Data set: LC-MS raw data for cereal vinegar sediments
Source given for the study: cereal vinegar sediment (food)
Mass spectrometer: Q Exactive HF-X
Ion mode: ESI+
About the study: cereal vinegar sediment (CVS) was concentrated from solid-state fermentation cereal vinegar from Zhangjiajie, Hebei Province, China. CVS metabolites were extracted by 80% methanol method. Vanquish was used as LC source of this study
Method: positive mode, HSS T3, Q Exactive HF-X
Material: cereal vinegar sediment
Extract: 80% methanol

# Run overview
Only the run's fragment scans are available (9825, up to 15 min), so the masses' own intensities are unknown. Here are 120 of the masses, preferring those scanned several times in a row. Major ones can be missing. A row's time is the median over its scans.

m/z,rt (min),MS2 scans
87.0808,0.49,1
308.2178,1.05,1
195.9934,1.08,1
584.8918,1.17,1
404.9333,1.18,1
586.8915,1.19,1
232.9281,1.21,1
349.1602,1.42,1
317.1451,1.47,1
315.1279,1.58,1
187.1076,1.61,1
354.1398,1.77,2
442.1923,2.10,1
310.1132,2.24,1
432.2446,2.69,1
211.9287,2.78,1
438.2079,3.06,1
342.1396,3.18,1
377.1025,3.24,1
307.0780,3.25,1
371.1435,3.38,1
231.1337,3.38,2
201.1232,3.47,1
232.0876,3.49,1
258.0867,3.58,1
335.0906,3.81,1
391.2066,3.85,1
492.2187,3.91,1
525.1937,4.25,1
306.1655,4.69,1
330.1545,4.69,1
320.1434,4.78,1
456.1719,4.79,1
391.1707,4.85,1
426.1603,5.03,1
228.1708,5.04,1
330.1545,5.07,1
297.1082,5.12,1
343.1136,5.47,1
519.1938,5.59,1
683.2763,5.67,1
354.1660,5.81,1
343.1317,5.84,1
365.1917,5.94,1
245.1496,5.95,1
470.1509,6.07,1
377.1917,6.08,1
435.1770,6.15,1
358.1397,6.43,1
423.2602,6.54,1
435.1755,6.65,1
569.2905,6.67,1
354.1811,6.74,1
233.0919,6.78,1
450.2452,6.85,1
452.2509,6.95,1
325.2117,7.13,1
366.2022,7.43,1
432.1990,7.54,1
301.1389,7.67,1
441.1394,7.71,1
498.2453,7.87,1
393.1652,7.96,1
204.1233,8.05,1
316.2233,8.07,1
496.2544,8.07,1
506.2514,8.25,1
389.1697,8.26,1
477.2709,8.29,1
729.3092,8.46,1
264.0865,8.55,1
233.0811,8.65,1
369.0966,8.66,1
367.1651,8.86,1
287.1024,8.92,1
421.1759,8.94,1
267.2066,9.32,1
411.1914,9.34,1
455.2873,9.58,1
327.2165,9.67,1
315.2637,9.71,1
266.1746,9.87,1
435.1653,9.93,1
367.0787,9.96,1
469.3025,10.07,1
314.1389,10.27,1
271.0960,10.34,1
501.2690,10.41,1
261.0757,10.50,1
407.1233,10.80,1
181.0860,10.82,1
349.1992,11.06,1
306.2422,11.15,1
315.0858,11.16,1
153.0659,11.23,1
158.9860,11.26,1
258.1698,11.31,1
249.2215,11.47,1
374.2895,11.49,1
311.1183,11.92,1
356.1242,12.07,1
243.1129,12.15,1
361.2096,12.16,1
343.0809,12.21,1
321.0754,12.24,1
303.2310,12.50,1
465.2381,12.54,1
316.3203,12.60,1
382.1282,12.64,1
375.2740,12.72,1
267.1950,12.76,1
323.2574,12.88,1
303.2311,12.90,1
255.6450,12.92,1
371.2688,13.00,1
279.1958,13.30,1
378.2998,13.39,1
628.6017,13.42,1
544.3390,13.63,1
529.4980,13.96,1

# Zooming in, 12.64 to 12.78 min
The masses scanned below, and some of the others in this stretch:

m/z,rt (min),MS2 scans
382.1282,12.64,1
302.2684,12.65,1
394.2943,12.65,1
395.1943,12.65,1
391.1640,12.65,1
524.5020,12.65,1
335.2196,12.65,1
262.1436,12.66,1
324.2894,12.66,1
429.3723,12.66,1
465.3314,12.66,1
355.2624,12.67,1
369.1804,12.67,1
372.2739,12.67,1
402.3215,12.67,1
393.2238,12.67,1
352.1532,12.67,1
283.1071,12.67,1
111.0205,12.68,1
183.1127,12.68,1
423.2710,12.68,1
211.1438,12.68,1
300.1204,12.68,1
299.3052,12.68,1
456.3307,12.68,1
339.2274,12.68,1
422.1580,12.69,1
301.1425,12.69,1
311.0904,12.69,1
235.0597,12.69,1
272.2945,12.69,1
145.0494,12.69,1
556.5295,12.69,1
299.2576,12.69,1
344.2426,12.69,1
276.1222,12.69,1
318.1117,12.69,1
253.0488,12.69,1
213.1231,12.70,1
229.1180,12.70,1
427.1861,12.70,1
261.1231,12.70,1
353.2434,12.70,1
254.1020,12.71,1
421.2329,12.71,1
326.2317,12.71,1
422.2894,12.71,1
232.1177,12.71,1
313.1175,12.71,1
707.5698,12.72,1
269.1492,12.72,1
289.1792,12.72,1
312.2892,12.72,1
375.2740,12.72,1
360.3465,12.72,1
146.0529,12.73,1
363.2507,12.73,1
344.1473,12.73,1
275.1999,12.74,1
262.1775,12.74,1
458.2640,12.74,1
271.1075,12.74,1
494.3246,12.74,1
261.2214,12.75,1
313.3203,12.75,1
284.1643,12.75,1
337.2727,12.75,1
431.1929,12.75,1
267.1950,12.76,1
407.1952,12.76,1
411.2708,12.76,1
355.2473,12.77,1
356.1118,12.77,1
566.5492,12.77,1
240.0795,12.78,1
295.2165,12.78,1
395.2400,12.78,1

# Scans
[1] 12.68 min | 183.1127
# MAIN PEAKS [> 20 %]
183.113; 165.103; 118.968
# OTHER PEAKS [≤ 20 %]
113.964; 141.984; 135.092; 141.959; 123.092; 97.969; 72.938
Ion formula probably C9H15N2O2+.
Peak assignments: 183.113 C9H15N2O2+ (precursor) | 165.103 C9H13N2O+ (H2O lost) | 135.092 C8H11N2+ (CH4O2 lost) | 123.092 C7H11N2+ (C2H4O2 lost)

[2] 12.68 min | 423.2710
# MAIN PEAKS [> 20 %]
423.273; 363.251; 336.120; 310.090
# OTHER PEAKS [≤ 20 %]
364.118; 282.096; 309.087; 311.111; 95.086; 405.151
Ion formula probably C22H40NaO6+.

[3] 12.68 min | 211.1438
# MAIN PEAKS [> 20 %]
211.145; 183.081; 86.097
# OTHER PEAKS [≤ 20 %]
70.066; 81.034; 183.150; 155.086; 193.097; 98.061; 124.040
Ion C11H19N2O2+, likely [M+H]+ of C11H18N2O2; structure open.
Peak assignments: 211.145 C11H19N2O2+ (precursor) | 183.150 C10H19N2O+ (CO lost) | 124.040 C6H6NO2+ (C5H13N lost) | 98.061 C5H8NO+ (C6H11NO lost) | 86.097 C5H12N+ (C6H7NO2 lost) | 81.034 C5H5O+ (C6H14N2O lost) | 70.066 C4H8N+ (C7H11NO2 lost)
Chance of each structure for C11H18N2O2 [M+H]+: Cyclo(proline-leucine), CC(C)CC1NC(=O)C2CCCN2C1=O (12%) | none of these (88%)

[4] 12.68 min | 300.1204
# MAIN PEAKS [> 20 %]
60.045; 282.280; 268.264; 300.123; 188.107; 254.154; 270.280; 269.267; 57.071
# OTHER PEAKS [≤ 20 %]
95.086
Fragments with one fitting formula: 95.086 C7H11+, 60.045 C2H6NO+, 57.071 C4H9+.

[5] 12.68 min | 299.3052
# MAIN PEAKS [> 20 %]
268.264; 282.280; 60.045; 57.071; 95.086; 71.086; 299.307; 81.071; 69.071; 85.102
Ion C18H39N2O+, likely [M+H]+ of C18H38N2O; structure open.
Peak assignments: 299.307 C18H39N2O+ (precursor) | 282.280 C18H36NO+ (NH3 lost) | 268.264 C17H34NO+ (CH5N lost) | 95.086 C7H11+ | 85.102 C6H13+ | 81.071 C6H9+ | 71.086 C5H11+ | 69.071 C5H9+ | 60.045 C2H6NO+ | 57.071 C4H9+

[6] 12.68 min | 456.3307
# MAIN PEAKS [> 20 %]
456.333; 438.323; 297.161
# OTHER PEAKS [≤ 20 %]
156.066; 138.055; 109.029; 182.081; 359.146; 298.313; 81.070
Neutral losses: H2O to 438.323. Fragments with one fitting formula: 156.066 C7H10NO3+, 138.055 C7H8NO2+, 109.029 C6H5O2+, 81.070 C6H9+.

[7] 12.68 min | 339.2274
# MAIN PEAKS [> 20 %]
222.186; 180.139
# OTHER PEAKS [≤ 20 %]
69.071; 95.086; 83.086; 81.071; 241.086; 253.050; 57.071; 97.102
Formula candidates: C18H31N2O4+ 0.53. If right, neutral C18H30N2O4, [M+H]+. Assuming C18H31N2O4+: fragments: 222.186 C14H24NO+, 180.139 C11H18NO+, 97.102 C7H13+, 95.086 C7H11+, 83.086 C6H11+, 81.071 C6H9+, 69.071 C5H9+, 57.071 C4H9+.

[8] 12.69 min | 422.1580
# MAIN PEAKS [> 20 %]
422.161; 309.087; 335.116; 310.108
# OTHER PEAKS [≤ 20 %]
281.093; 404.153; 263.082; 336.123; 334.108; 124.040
Fragments with one fitting formula: 124.040 C6H6NO2+.

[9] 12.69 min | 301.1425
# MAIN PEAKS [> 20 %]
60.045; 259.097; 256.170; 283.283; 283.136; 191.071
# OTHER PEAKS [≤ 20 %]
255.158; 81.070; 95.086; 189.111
Neutral losses: C3H6 to 259.097. Fragments with one fitting formula: 95.086 C7H11+, 81.070 C6H9+, 60.045 C2H6NO+.

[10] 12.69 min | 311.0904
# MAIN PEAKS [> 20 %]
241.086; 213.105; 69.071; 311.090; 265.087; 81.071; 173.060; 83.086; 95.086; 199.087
Ion formula probably C18H15O5+.

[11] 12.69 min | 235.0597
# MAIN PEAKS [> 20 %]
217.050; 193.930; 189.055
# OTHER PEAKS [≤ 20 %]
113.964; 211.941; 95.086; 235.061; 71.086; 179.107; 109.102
Ion formula C12H11O5+; adduct and structure open.
Peak assignments: 235.061 C12H11O5+ (precursor) | 217.050 C12H9O4+ (H2O lost) | 189.055 C11H9O3+ (CH2O2 lost)

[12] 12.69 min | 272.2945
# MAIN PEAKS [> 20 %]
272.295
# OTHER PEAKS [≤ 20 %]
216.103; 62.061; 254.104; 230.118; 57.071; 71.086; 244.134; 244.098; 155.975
Ion C17H38NO+, likely [M+H]+ of C17H37NO; structure open.

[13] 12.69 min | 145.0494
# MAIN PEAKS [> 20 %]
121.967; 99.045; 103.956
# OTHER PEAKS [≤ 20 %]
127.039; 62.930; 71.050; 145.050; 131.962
Ion formula C6H9O4+; adduct and structure open. Much of the strong signal is not assigned to this ion.

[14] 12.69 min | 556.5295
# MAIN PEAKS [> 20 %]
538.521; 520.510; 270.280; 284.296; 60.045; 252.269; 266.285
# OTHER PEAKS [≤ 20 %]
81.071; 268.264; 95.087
Ion C34H70NO4+, likely [M+H]+ of C34H69NO4; structure open. Likely class: Sphingolipids.
Peak assignments: 538.521 C34H68NO3+ (H2O lost) | 520.510 C34H66NO2+ (2 H2O lost) | 284.296 C18H38NO+ | 270.280 C17H36NO+ | 268.264 C17H34NO+ | 266.285 C18H36N+ | 252.269 C17H34N+ | 95.087 C7H11+ | 81.071 C6H9+ | 60.045 C2H6NO+

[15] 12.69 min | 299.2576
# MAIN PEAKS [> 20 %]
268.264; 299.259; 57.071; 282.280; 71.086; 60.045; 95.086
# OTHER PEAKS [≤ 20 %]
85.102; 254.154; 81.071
Ion formula C18H35O3+; adduct and structure open.

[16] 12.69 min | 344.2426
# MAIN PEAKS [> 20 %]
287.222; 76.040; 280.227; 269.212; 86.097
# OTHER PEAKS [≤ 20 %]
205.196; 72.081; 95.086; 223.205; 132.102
Ion C18H34NO5+, likely [M+H]+ of C18H33NO5; structure open. Likely class: Carboxylic acids and derivatives.
Peak assignments: 287.222 C16H31O4+ (C2H3NO lost) | 269.212 C16H29O3+ (C2H5NO2 lost) | 205.196 C15H25+ (C3H9NO5 lost) | 132.102 C6H14NO2+ | 95.086 C7H11+ | 86.097 C5H12N+ | 76.040 C2H6NO2+ | 72.081 C4H10N+
Chance of each structure for C18H33NO5 [M+H]+: 16-(carboxymethylamino)-16-oxohexadecanoic acid, O=C(O)CCCCCCCCCCCCCCC(=O)NCC(=O)O (in silico) (10%) | none of these (90%)

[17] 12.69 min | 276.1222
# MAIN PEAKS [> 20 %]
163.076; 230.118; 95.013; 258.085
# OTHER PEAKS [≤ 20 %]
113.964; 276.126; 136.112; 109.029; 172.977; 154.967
Ion C15H18NO4+, likely [M+H]+ of C15H17NO4; structure open.
Peak assignments: 276.126 C15H18NO4+ (precursor) | 230.118 C14H16NO2+ (CH2O2 lost) | 163.076 C10H11O2+ (C5H7NO2 lost) | 136.112 C9H14N+ (C6H4O4 lost) | 109.029 C6H5O2+ (C9H13NO2 lost) | 95.013 C5H3O2+ (C10H15NO2 lost)

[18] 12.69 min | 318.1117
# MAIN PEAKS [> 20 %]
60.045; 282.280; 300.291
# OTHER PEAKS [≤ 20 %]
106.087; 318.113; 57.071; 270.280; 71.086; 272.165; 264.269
Fragments with one fitting formula: 106.087 C4H12NO2+, 60.045 C2H6NO+, 57.071 C4H9+. Formula candidates: C20H16NO3+ 0.32.

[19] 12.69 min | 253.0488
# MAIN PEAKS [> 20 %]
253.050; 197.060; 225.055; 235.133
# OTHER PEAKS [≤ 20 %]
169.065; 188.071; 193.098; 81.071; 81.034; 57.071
Ion C15H9O4+, likely [M+H]+ of C15H8O4; structure open.

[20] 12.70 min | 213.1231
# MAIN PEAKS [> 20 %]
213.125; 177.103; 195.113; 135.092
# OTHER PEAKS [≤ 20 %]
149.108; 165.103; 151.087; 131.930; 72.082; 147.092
Ion C10H17N2O3+, likely [M+H]+ of C10H16N2O3; structure open.
Peak assignments: 213.125 C10H17N2O3+ (precursor) | 195.113 C10H15N2O2+ (H2O lost) | 177.103 C10H13N2O+ (2 H2O lost) | 165.103 C9H13N2O+ (CH4O2 lost) | 151.087 C8H11N2O+ (C2H6O2 lost) | 149.108 C9H13N2+ (CH2O2 + H2O lost) | 147.092 C9H11N2+ | 135.092 C8H11N2+ (C2H6O3 lost) | 72.082 C4H10N+ (C6H7NO3 lost)
Chance of each structure for C10H16N2O3 [M+H]+: Cc1cnc(C)c(CC(O)C(O)CO)n1 (in silico) (8%) | 4-(5,6-dimethylpyrazin-2-yl)butane-1,2,3-triol, Cc1ncc(CC(O)C(O)CO)nc1C (7%) | Cc1cnc(CC(O)C(O)CO)c(C)n1 (in silico) (4%) | none of these (81%)

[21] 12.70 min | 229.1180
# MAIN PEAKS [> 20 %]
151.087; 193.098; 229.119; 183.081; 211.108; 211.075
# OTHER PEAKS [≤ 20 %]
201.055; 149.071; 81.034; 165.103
Ion C10H17N2O4+, likely [M+H]+ of C10H16N2O4; structure open.
Peak assignments: 229.119 C10H17N2O4+ (precursor) | 211.108 C10H15N2O3+ (H2O lost) | 193.098 C10H13N2O2+ (2 H2O lost) | 165.103 C9H13N2O+ (CH2O2 + H2O lost) | 151.087 C8H11N2O+ (C2H6O3 lost) | 149.071 C8H9N2O+ | 81.034 C5H5O+ (C5H12N2O3 lost)

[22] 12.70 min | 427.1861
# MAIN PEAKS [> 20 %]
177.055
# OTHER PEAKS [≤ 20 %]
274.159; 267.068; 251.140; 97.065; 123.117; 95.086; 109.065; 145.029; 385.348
Ion formula probably C23H27N2O6+.
Peak assignments: 251.140 C13H19N2O3+ (C10H8O3 lost) | 177.055 C10H9O3+ | 145.029 C9H5O2+ | 123.117 C9H15+ | 109.065 C7H9O+ | 97.065 C6H9O+ | 95.086 C7H11+

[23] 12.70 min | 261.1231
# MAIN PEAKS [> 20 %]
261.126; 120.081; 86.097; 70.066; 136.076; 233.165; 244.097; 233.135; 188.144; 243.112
Ion formula C14H17N2O3+; adduct and structure open.
Peak assignments: 261.126 C14H17N2O3+ (precursor) | 136.076 C8H10NO+ (C6H7NO2 lost) | 120.081 C8H10N+ (C6H7NO3 lost) | 86.097 C5H12N+ (C9H5NO3 lost) | 70.066 C4H8N+ (C10H9NO3 lost)

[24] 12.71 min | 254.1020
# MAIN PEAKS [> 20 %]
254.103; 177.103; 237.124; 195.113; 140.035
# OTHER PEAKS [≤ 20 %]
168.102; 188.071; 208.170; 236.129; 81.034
Ion formula probably C12H16NO5+. Another ion of the same compound would help confirm this.

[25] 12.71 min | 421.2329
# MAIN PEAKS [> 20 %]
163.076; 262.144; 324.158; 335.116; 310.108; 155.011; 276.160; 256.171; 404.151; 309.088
Formula candidates: C22H33N2O6+ 0.11.

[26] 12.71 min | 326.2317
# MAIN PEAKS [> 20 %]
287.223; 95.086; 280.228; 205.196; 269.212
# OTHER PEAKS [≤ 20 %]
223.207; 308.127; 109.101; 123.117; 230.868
Appears at about the same time as scan 16, and the two masses fit one molecule, C18H33NO5, as [M+H]+ there and [M+H-H2O]+ here. That would make the ion C18H32NO4+.
Peak assignments: 287.223 C16H31O4+ (C2HN lost) | 280.228 C17H30NO2+ (CH2O2 lost) | 269.212 C16H29O3+ (C2H3NO lost) | 223.207 C15H27O+ (C3H5NO3 lost) | 205.196 C15H25+ (C3H7NO4 lost) | 123.117 C9H15+ | 109.101 C8H13+ | 95.086 C7H11+

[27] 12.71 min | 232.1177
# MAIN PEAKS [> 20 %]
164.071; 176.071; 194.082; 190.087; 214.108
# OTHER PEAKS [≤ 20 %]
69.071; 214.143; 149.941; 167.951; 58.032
Ion formula probably C10H18NO5+.

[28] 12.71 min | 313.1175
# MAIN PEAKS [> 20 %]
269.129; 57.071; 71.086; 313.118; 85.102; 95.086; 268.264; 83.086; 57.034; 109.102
Neutral losses: CO2 to 269.129. Fragments with one fitting formula: 109.102 C8H13+, 95.086 C7H11+, 85.102 C6H13+, 83.086 C6H11+, 71.086 C5H11+, 57.071 C4H9+, 57.034 C3H5O+. Formula candidates: C17H17N2O4+ 0.24.

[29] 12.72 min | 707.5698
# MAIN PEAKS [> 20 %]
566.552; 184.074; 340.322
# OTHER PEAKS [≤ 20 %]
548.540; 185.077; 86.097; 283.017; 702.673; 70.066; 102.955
Ion formula C38H80N2O7P+; adduct and structure open.
Peak assignments: 566.552 C36H72NO3+ (C2H8NO4P lost) | 548.540 C36H70NO2+ | 340.322 C21H42NO2+ | 184.074 C5H15NO4P+ | 86.097 C5H12N+

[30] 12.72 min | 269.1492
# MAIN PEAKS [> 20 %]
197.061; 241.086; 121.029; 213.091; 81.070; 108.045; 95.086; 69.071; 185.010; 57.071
Ion formula probably C13H21N2O4+. The call may need more than this one scan.
Peak assignments: 121.029 C7H5O2+ (C6H16N2O2 lost) | 108.045 C6H6NO+ (C7H15NO3 lost) | 95.086 C7H11+ (C6H10N2O4 lost) | 81.070 C6H9+ (C7H12N2O4 lost) | 69.071 C5H9+ | 57.071 C4H9+

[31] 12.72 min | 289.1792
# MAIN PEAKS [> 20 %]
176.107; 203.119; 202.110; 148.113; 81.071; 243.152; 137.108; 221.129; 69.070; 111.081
Fragments with one fitting formula: 137.108 C8H13N2+, 111.081 C7H11O+, 81.071 C6H9+, 69.070 C5H9+.

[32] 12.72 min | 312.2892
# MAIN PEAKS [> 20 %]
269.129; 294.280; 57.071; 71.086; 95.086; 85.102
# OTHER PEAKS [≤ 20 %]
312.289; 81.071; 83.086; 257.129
Ion formula C19H38NO2+; adduct and structure open.
Peak assignments: 312.289 C19H38NO2+ (precursor) | 294.280 C19H36NO+ (H2O lost) | 95.086 C7H11+ | 85.102 C6H13+ | 83.086 C6H11+ | 81.071 C6H9+ | 71.086 C5H11+ | 57.071 C4H9+

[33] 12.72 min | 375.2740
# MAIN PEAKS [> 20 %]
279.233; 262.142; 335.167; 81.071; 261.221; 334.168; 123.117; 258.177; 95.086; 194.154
Ion C20H39O6+, likely [M+H]+ of C20H38O6; structure open.
Peak assignments: 279.233 C18H31O2+ | 123.117 C9H15+ | 95.086 C7H11+ | 81.071 C6H9+

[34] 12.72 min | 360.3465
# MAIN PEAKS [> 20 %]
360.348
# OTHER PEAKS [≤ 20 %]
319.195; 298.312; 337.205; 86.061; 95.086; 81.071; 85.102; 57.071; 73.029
Fragments with one fitting formula: 95.086 C7H11+, 86.061 C4H8NO+, 85.102 C6H13+, 81.071 C6H9+, 73.029 C3H5O2+, 57.071 C4H9+.

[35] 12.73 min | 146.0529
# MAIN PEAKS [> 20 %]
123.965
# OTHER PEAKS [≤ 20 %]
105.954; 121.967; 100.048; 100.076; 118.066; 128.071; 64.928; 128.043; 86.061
Ion formula C6H9O4+; adduct and structure open. The selected precursor is its M+1 isotope peak.

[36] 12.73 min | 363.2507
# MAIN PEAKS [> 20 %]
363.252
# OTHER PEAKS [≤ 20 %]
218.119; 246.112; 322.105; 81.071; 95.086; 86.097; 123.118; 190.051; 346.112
Fragments with one fitting formula: 123.118 C9H15+, 95.086 C7H11+, 86.097 C5H12N+, 81.071 C6H9+.

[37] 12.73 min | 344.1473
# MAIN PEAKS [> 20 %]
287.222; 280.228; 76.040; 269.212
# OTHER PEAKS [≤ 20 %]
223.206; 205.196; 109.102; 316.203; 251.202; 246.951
Fragments with one fitting formula: 109.102 C8H13+, 76.040 C2H6NO2+.

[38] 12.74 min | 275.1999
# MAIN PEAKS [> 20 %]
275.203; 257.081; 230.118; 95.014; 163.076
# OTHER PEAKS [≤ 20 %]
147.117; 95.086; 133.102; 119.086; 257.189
Ion formula C18H27O2+; adduct and structure open.

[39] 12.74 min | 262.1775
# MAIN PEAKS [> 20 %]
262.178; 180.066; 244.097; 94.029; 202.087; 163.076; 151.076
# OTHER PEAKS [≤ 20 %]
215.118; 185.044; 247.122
Ion formula C14H25NNaO2+; adduct and structure open. Another ion of the same compound would help confirm this.

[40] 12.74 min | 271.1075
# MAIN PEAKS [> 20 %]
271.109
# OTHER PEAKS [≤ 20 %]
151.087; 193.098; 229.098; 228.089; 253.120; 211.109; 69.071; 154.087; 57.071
Ion formula probably C15H15N2O3+.
Peak assignments: 271.109 C15H15N2O3+ (precursor) | 229.098 C13H13N2O2+ (C2H2O lost) | 228.089 C13H12N2O2+• | 151.087 C8H11N2O+ (C7H4O2 lost) | 69.071 C5H9+ | 57.071 C4H9+

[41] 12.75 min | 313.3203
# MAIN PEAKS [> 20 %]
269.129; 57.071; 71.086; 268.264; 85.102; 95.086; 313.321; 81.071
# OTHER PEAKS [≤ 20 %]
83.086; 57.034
Neutral losses: C2H7N to 268.264. Fragments with one fitting formula: 95.086 C7H11+, 85.102 C6H13+, 83.086 C6H11+, 81.071 C6H9+, 71.086 C5H11+, 57.071 C4H9+, 57.034 C3H5O+.

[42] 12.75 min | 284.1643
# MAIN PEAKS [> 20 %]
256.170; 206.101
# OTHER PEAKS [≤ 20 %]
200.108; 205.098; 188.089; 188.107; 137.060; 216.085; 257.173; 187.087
Ion formula probably C18H22NO2+.
Peak assignments: 256.170 C17H22NO+ (CO lost) | 200.108 C13H14NO+ (C5H8O lost) | 188.107 C12H14NO+ (C6H8O lost) | 137.060 C8H9O2+ (C10H13N lost)

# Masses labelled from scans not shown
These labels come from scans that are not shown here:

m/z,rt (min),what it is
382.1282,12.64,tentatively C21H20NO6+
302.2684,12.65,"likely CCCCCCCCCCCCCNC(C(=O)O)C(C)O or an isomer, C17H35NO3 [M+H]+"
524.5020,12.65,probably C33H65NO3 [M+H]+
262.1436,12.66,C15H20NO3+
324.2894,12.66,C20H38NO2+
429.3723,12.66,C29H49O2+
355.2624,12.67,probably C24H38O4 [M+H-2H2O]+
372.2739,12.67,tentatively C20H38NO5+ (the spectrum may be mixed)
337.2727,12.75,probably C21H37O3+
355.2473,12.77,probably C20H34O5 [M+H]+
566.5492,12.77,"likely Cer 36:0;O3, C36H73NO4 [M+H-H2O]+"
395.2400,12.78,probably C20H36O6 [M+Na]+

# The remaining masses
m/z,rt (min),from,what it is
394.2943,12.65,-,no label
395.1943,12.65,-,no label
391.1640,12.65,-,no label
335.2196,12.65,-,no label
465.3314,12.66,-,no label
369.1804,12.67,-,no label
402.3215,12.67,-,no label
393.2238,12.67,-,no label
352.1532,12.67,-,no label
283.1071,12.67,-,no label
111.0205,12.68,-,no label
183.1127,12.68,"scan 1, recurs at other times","tentatively C9H15N2O2+ (perhaps background, or a peak's tail)"
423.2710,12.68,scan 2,tentatively C22H40NaO6+
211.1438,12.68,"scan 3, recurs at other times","probably C11H18N2O2 [M+H]+ (perhaps background, or a peak's tail)"
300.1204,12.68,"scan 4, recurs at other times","no label (perhaps background, or a peak's tail)"
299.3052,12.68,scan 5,probably C18H38N2O [M+H]+
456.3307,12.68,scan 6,no label
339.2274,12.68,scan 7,no label
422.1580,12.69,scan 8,no label
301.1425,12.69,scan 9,no label
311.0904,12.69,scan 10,tentatively C18H15O5+
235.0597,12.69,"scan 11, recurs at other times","C12H11O5+ (perhaps background, or a peak's tail)"
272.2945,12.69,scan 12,probably C17H37NO [M+H]+
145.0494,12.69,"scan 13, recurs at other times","probably C6H9O4+ (the spectrum may be mixed) (perhaps background, or a peak's tail)"
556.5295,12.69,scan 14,probably C34H69NO4 [M+H]+
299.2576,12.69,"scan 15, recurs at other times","probably C18H35O3+ (perhaps background, or a peak's tail)"
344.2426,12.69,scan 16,probably C18H33NO5 [M+H]+
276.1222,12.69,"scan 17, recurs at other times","probably C15H17NO4 [M+H]+ (perhaps background, or a peak's tail)"
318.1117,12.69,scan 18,no label
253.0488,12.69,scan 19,probably C15H8O4 [M+H]+
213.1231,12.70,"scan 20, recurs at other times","probably C10H16N2O3 [M+H]+ (perhaps background, or a peak's tail)"
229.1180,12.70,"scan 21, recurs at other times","probably C10H16N2O4 [M+H]+ (perhaps background, or a peak's tail)"
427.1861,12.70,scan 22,tentatively C23H27N2O6+
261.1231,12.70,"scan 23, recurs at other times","C14H17N2O3+ (perhaps background, or a peak's tail)"
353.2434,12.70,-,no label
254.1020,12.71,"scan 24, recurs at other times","tentatively C12H16NO5+ (perhaps background, or a peak's tail)"
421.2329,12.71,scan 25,no label
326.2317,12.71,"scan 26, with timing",probably [M+H-H2O]+ of the molecule that gives 344.2426 (C18H33NO5)
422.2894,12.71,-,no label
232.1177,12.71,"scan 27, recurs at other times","tentatively C10H18NO5+ (perhaps background, or a peak's tail)"
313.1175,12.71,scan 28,no label
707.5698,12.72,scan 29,C38H80N2O7P+
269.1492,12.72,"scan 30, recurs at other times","tentatively C13H21N2O4+ (perhaps background, or a peak's tail)"
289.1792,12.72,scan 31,no label
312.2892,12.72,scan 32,C19H38NO2+
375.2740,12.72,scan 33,probably C20H38O6 [M+H]+
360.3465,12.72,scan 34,no label
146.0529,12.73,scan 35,perhaps an isotope peak of C6H9O4+
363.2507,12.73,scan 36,no label
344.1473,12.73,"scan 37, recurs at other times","no label (perhaps background, or a peak's tail)"
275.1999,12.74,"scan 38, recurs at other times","probably C18H27O2+ (perhaps background, or a peak's tail)"
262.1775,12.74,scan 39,probably C14H25NNaO2+
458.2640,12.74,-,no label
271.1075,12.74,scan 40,tentatively C15H15N2O3+
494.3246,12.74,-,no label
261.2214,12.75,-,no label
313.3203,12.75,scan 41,no label
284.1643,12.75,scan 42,tentatively C18H22NO2+
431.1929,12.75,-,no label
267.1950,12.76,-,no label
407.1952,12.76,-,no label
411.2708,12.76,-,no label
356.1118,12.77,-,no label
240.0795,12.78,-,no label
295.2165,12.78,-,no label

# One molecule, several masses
- At 12.69 min, 2 masses probably come from one molecule, C18H33NO5: 344.2426 [M+H]+ and 326.2317 [M+H-H2O]+.